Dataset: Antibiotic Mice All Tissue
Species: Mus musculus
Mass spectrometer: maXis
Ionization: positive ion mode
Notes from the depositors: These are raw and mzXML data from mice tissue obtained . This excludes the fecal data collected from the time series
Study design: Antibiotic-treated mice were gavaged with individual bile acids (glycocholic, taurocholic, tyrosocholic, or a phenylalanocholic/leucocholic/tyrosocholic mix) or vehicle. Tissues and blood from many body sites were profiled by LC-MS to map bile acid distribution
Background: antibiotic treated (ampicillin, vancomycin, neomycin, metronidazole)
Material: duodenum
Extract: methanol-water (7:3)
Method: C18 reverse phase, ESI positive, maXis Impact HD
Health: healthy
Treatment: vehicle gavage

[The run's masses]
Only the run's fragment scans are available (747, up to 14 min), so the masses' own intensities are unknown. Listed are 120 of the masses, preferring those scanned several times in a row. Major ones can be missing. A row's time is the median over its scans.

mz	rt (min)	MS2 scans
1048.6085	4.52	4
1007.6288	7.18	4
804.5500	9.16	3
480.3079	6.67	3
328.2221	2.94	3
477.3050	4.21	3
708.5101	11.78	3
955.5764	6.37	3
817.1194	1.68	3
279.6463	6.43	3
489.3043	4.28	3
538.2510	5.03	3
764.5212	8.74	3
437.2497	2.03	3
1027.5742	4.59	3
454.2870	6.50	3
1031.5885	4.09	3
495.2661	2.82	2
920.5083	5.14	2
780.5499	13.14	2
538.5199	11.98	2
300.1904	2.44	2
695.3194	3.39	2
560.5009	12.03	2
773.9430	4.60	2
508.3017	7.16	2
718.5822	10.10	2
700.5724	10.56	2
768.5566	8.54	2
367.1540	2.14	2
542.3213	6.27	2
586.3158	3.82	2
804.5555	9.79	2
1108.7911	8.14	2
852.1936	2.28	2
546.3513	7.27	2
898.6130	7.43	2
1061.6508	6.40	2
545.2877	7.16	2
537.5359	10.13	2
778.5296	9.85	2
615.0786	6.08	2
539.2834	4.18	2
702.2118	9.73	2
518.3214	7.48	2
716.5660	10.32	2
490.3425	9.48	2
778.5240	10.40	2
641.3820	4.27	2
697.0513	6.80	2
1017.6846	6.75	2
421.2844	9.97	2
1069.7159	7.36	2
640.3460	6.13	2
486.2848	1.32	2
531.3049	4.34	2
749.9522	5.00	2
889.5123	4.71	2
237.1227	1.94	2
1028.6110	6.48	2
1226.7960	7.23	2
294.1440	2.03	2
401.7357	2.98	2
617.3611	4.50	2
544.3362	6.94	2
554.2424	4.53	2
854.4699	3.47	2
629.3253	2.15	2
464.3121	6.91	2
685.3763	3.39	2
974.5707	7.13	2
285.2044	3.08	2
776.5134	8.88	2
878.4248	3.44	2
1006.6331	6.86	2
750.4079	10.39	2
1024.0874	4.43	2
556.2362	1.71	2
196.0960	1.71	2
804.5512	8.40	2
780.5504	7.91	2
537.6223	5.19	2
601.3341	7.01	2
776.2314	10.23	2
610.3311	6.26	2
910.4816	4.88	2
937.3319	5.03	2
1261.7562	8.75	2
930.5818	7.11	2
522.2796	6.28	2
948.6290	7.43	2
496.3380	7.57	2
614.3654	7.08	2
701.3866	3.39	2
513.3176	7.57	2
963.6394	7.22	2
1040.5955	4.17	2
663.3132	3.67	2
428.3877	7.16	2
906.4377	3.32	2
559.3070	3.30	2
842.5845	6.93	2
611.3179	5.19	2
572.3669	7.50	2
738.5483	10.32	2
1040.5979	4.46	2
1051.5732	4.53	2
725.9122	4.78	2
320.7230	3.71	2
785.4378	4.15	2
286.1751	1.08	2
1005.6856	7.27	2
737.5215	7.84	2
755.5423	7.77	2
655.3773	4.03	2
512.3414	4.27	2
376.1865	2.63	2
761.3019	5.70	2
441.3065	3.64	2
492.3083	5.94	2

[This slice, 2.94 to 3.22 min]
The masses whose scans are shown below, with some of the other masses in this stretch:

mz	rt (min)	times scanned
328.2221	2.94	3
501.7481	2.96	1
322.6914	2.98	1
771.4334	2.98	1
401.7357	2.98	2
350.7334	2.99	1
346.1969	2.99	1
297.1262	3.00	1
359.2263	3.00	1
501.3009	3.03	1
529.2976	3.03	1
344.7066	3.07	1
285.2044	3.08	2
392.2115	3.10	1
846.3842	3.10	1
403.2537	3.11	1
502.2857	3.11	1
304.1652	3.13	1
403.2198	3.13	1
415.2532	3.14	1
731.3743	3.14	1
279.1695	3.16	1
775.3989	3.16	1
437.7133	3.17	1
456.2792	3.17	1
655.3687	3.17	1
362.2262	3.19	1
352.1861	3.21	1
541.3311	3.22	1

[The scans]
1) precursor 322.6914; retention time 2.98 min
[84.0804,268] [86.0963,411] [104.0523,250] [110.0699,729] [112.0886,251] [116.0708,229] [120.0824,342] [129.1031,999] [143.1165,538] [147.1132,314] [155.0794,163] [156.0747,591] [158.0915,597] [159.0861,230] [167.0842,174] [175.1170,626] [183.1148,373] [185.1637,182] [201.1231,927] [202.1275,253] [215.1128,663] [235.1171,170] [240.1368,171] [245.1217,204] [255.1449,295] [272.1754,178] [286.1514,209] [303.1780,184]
Fragments with one fitting formula: 116.0708 C5H10NO2+, 86.0963 C5H12N+, 84.0804 C5H10N+. No confident formula. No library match.

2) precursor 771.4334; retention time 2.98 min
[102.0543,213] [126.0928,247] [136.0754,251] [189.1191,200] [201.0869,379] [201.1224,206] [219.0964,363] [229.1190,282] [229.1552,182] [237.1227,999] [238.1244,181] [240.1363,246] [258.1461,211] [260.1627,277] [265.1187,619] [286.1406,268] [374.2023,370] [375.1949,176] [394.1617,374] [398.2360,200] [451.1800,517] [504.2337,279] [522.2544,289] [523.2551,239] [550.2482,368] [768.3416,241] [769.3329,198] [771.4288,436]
Fragments with one fitting formula: 136.0754 C8H10NO+, 102.0543 C4H8NO2+. No confident formula. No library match.

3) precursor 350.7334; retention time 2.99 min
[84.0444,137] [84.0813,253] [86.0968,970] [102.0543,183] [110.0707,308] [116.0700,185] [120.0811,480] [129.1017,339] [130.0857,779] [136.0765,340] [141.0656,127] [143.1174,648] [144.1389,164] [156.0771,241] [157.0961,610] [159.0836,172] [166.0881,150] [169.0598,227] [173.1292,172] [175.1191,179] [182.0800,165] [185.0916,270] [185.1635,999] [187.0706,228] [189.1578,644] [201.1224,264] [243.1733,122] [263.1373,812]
Fragments with one fitting formula: 120.0811 C8H10N+, 116.0700 C5H10NO2+, 102.0543 C4H8NO2+, 86.0968 C5H12N+, 84.0813 C5H10N+, 84.0444 C4H6NO+. No confident formula. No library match.

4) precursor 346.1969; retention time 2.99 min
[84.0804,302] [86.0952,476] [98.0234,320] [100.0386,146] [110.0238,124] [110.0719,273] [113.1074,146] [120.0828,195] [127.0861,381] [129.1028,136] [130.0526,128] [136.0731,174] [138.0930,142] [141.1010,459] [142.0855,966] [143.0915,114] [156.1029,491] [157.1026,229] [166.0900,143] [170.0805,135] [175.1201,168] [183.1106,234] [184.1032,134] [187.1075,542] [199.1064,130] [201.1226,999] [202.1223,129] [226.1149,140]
Ion C15H28N3O6+, likely [M+H]+ of C15H27N3O6; structure open. A better scan would help confirm this.
Fragment ions: 84.0804: C5H10N+; 86.0952: C5H12N+; 98.0234: C4H4NO2+; 100.0386: C4H6NO2+; 110.0238: C5H4NO2+; 113.1074: C6H13N2+; 127.0861: C6H11N2O+; 130.0526: C8H6N2+•; 141.1010: C7H13N2O+; 142.0855: C7H12NO2+; 170.0805: C8H12NO3+; 187.1075: C8H15N2O3+; 199.1064: C9H15N2O3+; 201.1226: C9H17N2O3+; 202.1223: C13H16NO+

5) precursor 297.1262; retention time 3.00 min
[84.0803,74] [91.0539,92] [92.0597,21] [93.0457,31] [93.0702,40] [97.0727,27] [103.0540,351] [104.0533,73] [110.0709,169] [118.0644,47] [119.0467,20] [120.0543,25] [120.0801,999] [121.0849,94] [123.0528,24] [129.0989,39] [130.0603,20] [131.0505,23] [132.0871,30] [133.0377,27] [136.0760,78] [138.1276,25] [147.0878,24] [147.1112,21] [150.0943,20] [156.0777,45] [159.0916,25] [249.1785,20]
[M+H]+ of C14H20N2O3S; a weak lead is H-Phe-Met-OH, CSCCC(NC(=O)C(N)Cc1ccccc1)C(=O)O or something close to it. Class: Carboxylic acids and derivatives.
Fragment ions: 84.0803: C5H10N+; 91.0539: C7H7+; 93.0702: C7H9+; 103.0540: C8H7+; 104.0533: C4H10NS+; 118.0644: C8H8N+; 120.0801: C8H10N+; 136.0760: C8H10NO+

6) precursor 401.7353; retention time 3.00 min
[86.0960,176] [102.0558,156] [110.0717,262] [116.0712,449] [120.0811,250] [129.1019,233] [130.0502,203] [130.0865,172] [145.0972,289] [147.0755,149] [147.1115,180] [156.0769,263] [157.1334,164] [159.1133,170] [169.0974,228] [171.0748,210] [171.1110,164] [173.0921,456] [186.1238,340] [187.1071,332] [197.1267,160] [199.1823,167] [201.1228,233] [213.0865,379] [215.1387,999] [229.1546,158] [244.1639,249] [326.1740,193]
Fragments with one fitting formula: 157.1334 C8H17N2O+, 147.1115 C6H15N2O2+, 147.0755 C5H11N2O3+, 130.0865 C6H12NO2+, 130.0502 C5H8NO3+, 120.0811 C8H10N+, 116.0712 C5H10NO2+, 86.0960 C5H12N+. No confident formula. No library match.

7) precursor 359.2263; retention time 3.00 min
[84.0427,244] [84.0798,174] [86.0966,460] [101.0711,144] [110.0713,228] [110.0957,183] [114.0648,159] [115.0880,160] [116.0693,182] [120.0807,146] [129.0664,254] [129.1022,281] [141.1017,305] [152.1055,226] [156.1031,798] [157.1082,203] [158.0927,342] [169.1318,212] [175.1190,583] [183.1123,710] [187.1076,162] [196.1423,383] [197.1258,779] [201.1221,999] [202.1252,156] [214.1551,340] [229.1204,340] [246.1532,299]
Ion C16H31N4O5+, likely [M+H]+ of C16H30N4O5; structure open. A better scan would help confirm this.
Fragment ions: 84.0798: C5H10N+; 86.0966: C5H12N+; 101.0711: C4H9N2O+; 110.0713: C5H8N3+; 110.0957: C7H12N+; 114.0648: C4H8N3O+; 116.0693: C5H10NO2+; 120.0807: C8H10N+; 129.0664: C5H9N2O2+; 129.1022: C6H13N2O+; 141.1017: C7H13N2O+; 152.1055: C9H14NO+; 158.0927: C6H12N3O2+; 169.1318: C9H17N2O+; 175.1190: C6H15N4O2+; 183.1123: C9H15N2O2+; 187.1076: C8H15N2O3+; 201.1221: C9H17N2O3+; 214.1551: C10H20N3O2+
Candidates for C16H30N4O5 [M+H]+, with the chance of each: Ile-Gln-Val, CCC(C)C(N)C(=O)NC(CCC(N)=O)C(=O)NC(C(=O)O)C(C)C: 0.15; Leu-Gln-Val, CC(C)CC(N)C(=O)NC(CCC(N)=O)C(=O)NC(C(=O)O)C(C)C: 0.07; other: 0.78

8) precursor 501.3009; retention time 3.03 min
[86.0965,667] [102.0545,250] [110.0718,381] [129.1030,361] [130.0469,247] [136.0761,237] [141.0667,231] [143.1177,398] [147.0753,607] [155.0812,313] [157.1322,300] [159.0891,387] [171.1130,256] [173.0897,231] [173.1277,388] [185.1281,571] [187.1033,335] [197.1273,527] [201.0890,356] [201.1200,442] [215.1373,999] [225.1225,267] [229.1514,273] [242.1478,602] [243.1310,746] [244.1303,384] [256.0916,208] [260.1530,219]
Fragments with one fitting formula: 147.0753 C5H11N2O3+, 143.1177 C7H15N2O+, 136.0761 C8H10NO+, 102.0545 C4H8NO2+, 86.0965 C5H12N+. No confident formula. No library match.

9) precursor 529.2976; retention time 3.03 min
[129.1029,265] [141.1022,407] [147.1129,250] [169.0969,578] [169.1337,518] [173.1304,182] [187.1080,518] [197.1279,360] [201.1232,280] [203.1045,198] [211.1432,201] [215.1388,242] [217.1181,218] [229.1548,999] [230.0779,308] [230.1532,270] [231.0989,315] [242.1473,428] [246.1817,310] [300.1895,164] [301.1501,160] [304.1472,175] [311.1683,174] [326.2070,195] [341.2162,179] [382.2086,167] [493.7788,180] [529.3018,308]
Fragments with one fitting formula: 169.1337 C9H17N2O+, 141.1022 C7H13N2O+. No confident formula. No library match.

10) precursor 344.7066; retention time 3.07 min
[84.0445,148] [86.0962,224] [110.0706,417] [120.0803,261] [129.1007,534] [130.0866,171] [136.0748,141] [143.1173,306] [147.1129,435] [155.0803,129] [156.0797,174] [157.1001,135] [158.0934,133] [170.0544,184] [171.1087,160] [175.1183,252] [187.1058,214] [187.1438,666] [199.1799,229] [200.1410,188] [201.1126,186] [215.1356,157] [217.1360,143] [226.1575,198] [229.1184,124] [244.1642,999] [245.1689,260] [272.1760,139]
Fragments with one fitting formula: 130.0866 C6H12NO2+, 120.0803 C8H10N+, 86.0962 C5H12N+, 84.0445 C4H6NO+. No confident formula. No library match.

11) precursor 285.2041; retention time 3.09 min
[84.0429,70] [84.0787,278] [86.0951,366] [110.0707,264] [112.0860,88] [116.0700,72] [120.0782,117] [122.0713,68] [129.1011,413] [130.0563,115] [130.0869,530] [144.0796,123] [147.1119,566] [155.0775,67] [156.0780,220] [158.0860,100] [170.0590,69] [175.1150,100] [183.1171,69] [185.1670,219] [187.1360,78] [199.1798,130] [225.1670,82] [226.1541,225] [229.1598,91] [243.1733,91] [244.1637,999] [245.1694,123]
Fragments with one fitting formula: 112.0860 C5H10N3+, 86.0951 C5H12N+. No confident formula. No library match.

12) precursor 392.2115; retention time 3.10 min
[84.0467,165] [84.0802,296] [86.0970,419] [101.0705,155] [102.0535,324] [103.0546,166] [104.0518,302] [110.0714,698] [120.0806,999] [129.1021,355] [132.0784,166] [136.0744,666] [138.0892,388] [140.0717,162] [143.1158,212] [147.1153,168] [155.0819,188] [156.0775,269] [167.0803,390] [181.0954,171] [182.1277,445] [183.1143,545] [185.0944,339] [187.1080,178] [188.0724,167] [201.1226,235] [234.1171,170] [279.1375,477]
Fragments with one fitting formula: 129.1021 C6H13N2O+, 120.0806 C8H10N+, 103.0546 C8H7+, 101.0705 C4H9N2O+, 86.0970 C5H12N+, 84.0802 C5H10N+. No confident formula. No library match.

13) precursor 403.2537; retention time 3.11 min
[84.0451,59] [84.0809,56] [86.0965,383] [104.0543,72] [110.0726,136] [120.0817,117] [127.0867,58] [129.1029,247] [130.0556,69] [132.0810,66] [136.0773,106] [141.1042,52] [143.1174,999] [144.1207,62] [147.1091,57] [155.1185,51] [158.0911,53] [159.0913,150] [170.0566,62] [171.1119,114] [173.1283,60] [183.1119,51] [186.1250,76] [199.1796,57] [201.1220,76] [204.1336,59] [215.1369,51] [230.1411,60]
Ion C18H35N4O6+, likely [M+H]+ of C18H34N4O6; structure open. A better scan would help confirm this.
Fragment ions: 84.0451: C4H6NO+; 84.0809: C5H10N+; 86.0965: C5H12N+; 127.0867: C6H11N2O+; 132.0810: C9H10N+; 143.1174: C7H15N2O+; 158.0911: C6H12N3O2+; 159.0913: C10H11N2+; 171.1119: C8H15N2O2+; 173.1283: C8H17N2O2+; 183.1119: C9H15N2O2+; 199.1796: C11H23N2O+; 201.1220: C9H17N2O3+; 204.1336: C8H18N3O3+; 215.1369: C10H19N2O3+

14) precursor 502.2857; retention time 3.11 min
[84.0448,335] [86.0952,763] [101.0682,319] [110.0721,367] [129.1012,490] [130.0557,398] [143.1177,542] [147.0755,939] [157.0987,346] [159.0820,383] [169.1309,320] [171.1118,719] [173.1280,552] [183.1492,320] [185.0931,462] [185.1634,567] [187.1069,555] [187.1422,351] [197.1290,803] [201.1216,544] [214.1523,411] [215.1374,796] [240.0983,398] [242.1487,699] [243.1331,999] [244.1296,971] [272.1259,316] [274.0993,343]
Fragments with one fitting formula: 147.0755 C5H11N2O3+, 143.1177 C7H15N2O+, 86.0952 C5H12N+, 84.0448 C4H6NO+. No confident formula. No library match.

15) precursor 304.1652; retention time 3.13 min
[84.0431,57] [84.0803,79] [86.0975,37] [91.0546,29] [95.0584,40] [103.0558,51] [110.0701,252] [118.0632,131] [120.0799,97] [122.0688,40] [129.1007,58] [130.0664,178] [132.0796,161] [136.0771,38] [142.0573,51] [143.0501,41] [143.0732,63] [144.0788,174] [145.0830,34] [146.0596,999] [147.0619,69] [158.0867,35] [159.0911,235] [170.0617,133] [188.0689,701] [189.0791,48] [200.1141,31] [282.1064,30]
[M+H]+ of C16H21N3O3; a weak lead is Val-trp, CC(C)C(N)C(=O)NC(Cc1c[nH]c2ccccc12)C(=O)O or something close to it. Class: Carboxylic acids and derivatives.
Fragment ions: 84.0431: C4H6NO+; 84.0803: C5H10N+; 110.0701: C5H8N3+; 120.0799: C8H10N+; 132.0796: C9H10N+; 146.0596: C9H8NO+; 159.0911: C10H11N2+; 188.0689: C11H10NO2+

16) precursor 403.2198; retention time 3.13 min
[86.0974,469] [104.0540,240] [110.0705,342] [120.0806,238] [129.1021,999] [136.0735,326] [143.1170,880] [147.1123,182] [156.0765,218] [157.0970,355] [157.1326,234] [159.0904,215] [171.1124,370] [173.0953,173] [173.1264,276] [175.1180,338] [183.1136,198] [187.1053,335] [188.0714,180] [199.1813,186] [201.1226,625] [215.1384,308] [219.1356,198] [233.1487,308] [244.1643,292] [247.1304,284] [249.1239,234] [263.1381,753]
Fragments with one fitting formula: 159.0904 C10H11N2+, 129.1021 C6H13N2O+, 120.0806 C8H10N+, 110.0705 C5H8N3+. No confident formula. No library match.

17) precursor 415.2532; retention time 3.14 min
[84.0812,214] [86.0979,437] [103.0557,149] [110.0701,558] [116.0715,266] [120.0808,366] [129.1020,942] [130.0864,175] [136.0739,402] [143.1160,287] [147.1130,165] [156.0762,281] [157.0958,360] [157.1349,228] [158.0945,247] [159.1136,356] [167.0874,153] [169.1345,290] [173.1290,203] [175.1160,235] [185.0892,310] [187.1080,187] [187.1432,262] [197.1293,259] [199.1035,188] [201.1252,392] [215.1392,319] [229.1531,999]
Fragments with one fitting formula: 130.0864 C6H12NO2+, 129.1020 C6H13N2O+, 120.0808 C8H10N+, 110.0701 C5H8N3+, 84.0812 C5H10N+. No confident formula. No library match.

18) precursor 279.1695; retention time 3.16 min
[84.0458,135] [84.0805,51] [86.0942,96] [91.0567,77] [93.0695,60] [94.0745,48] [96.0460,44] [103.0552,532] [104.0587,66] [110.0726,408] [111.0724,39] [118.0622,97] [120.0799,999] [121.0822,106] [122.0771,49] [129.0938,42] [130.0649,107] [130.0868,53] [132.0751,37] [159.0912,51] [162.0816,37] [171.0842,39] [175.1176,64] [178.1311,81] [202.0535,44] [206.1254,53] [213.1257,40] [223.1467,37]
[M+H]+ of C15H22N2O3; a weak lead is Phenylalanylisoleucine, CCC(C)C(NC(=O)C(N)Cc1ccccc1)C(=O)O or something close to it. Class: Carboxylic acids and derivatives.
Fragment ions: 84.0805: C5H10N+; 93.0695: C7H9+; 120.0799: C8H10N+; 130.0649: C9H8N+; 130.0868: C6H12NO2+; 159.0912: C10H11N2+
Candidates for C15H22N2O3 [M+H]+, with the chance of each: Phenylalanylisoleucine, CCC(C)C(NC(=O)C(N)Cc1ccccc1)C(=O)O: 0.10; H-Phe-Leu-OH, CC(C)CC(NC(=O)C(N)Cc1ccccc1)C(=O)O: 0.06; H-Leu-Phe-OH, CC(C)CC(N)C(=O)NC(Cc1ccccc1)C(=O)O: 0.03; other: 0.81

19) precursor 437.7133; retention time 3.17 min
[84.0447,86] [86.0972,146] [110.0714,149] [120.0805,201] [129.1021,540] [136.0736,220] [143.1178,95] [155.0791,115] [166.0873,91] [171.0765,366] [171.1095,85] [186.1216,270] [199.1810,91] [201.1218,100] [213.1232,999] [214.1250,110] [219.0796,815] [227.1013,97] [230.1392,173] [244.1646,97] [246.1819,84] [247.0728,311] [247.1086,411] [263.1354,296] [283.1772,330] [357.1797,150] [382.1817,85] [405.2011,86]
Fragments with one fitting formula: 143.1178 C7H15N2O+, 129.1021 C6H13N2O+, 120.0805 C8H10N+, 84.0447 C4H6NO+. No confident formula. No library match.

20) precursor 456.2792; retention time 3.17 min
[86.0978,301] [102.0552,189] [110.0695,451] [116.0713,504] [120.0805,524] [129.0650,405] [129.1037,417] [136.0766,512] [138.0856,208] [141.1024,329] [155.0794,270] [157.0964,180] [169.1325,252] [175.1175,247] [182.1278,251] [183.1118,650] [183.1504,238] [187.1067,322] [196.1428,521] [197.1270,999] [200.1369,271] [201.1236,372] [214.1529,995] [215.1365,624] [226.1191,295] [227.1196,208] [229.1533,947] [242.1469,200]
Fragments with one fitting formula: 141.1024 C7H13N2O+, 129.0650 C5H9N2O2+, 120.0805 C8H10N+, 102.0552 C4H8NO2+. No confident formula. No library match.

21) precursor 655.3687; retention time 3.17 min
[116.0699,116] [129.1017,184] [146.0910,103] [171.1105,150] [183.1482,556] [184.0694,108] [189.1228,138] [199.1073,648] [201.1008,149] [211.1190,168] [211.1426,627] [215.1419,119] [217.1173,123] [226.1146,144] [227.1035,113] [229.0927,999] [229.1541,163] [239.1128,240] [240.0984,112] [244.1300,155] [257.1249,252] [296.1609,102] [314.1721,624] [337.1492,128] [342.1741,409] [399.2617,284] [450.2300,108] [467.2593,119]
Fragments with one fitting formula: 146.0910 C5H12N3O2+, 116.0699 C5H10NO2+. No confident formula. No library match.

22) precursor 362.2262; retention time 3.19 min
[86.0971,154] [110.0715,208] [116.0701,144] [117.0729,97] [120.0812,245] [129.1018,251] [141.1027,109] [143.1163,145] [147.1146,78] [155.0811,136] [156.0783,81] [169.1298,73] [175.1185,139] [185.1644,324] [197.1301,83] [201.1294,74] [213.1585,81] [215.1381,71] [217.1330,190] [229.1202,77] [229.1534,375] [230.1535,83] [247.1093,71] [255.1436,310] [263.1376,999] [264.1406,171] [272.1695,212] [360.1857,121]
Fragments with one fitting formula: 141.1027 C7H13N2O+, 120.0812 C8H10N+, 116.0701 C5H10NO2+, 86.0971 C5H12N+. No confident formula. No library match.

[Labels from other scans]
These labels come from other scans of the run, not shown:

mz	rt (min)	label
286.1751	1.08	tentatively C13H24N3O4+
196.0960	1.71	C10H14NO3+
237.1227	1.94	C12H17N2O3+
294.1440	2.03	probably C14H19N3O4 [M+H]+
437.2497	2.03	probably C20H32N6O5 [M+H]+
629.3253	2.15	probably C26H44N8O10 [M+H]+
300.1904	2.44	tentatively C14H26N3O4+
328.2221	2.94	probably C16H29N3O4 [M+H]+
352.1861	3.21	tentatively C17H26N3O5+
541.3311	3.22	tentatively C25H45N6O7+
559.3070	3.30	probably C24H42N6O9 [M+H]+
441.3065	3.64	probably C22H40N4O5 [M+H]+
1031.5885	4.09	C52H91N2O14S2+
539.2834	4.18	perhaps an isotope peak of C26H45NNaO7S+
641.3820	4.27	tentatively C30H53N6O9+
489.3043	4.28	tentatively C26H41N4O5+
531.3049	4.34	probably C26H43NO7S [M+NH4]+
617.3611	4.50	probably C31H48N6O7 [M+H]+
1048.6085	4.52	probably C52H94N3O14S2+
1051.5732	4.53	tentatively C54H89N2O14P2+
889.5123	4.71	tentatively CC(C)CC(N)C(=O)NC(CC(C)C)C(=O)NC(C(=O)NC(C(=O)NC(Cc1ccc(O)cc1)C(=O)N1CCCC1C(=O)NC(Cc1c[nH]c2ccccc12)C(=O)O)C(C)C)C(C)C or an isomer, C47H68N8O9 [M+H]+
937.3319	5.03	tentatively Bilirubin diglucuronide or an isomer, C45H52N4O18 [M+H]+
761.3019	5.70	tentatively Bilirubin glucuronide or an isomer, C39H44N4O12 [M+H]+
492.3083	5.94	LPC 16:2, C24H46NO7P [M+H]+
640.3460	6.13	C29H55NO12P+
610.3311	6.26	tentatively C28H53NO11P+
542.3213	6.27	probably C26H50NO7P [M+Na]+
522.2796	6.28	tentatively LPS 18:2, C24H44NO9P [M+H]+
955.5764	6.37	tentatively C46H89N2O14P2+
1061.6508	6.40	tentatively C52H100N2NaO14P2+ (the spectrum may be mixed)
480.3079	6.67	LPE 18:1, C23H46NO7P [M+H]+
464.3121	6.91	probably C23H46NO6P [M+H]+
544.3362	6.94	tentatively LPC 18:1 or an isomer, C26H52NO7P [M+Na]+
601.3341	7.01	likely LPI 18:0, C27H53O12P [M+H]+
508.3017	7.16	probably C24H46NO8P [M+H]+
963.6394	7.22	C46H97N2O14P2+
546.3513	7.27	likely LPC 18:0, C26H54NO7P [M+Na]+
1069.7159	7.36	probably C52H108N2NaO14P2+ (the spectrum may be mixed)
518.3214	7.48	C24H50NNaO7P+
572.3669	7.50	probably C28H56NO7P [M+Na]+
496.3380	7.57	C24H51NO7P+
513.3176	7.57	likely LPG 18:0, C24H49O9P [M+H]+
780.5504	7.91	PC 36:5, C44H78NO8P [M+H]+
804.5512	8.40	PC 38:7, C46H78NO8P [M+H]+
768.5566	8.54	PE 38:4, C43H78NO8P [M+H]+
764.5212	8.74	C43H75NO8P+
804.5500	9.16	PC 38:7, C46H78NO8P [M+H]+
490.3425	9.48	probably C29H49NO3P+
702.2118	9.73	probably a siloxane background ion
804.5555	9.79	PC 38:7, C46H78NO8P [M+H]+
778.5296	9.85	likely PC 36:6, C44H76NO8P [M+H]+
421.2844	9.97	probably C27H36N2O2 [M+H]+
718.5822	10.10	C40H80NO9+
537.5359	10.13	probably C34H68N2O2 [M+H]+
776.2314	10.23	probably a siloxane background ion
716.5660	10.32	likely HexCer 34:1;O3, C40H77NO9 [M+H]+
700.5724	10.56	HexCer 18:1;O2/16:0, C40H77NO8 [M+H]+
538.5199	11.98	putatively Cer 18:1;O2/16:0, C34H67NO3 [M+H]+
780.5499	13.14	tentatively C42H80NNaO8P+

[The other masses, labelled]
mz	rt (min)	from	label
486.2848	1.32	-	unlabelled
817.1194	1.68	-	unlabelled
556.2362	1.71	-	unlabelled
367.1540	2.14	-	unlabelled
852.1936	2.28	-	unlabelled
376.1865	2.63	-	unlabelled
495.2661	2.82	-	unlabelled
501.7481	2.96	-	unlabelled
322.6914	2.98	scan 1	unlabelled
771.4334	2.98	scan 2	unlabelled
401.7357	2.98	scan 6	unlabelled
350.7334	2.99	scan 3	unlabelled
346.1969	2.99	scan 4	probably C15H27N3O6 [M+H]+
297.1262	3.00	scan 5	tentatively H-Phe-Met-OH or an isomer, C14H20N2O3S [M+H]+
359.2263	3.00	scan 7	probably C16H30N4O5 [M+H]+
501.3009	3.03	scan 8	unlabelled
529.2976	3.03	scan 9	unlabelled
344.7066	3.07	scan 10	unlabelled
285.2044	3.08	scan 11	unlabelled
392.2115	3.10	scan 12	unlabelled
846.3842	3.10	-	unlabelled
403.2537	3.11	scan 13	probably C18H34N4O6 [M+H]+
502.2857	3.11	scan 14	unlabelled
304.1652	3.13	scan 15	tentatively Val-trp or an isomer, C16H21N3O3 [M+H]+
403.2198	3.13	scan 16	unlabelled
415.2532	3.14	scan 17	unlabelled
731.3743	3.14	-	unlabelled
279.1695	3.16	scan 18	tentatively Phenylalanylisoleucine or an isomer, C15H22N2O3 [M+H]+
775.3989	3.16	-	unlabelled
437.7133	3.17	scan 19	unlabelled
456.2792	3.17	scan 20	unlabelled
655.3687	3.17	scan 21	unlabelled
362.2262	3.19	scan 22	unlabelled
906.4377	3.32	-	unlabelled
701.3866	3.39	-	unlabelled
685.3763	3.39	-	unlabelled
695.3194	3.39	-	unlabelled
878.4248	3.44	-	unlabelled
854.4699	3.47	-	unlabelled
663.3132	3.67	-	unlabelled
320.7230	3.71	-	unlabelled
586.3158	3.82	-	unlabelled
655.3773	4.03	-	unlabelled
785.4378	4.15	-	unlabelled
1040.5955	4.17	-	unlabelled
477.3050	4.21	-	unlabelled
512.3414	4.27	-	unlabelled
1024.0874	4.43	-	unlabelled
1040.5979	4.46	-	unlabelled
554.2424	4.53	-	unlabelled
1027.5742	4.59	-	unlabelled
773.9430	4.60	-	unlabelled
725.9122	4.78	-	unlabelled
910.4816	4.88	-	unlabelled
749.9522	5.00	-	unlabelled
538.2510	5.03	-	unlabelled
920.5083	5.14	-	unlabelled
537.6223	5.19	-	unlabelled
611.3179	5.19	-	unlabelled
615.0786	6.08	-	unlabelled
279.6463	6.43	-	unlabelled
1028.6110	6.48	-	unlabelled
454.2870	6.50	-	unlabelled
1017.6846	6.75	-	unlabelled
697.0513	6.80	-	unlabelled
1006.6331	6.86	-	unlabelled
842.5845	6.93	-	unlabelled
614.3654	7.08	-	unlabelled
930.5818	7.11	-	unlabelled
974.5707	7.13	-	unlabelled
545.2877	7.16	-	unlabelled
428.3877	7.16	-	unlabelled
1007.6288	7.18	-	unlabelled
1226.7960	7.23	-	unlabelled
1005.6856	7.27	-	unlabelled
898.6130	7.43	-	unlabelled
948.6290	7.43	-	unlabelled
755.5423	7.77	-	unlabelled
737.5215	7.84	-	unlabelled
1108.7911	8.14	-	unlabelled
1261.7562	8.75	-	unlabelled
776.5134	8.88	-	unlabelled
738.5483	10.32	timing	probably [M+Na]+ of the molecule that gives 716.5660 (likely HexCer 34:1;O3)
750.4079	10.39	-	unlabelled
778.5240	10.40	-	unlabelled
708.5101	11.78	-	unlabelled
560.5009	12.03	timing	probably [M+Na]+ of the molecule that gives 538.5199 (putatively Cer 18:1;O2/16:0)

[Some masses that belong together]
- At 10.32 min, 2 masses probably come from one molecule, likely HexCer 34:1;O3 (C40H77NO9): 716.5660 [M+H]+ and 738.5483 [M+Na]+.
- At 11.98 min, 2 masses probably come from one molecule, putatively Cer 18:1;O2/16:0 (C34H67NO3): 538.5199 [M+H]+ and 560.5009 [M+Na]+.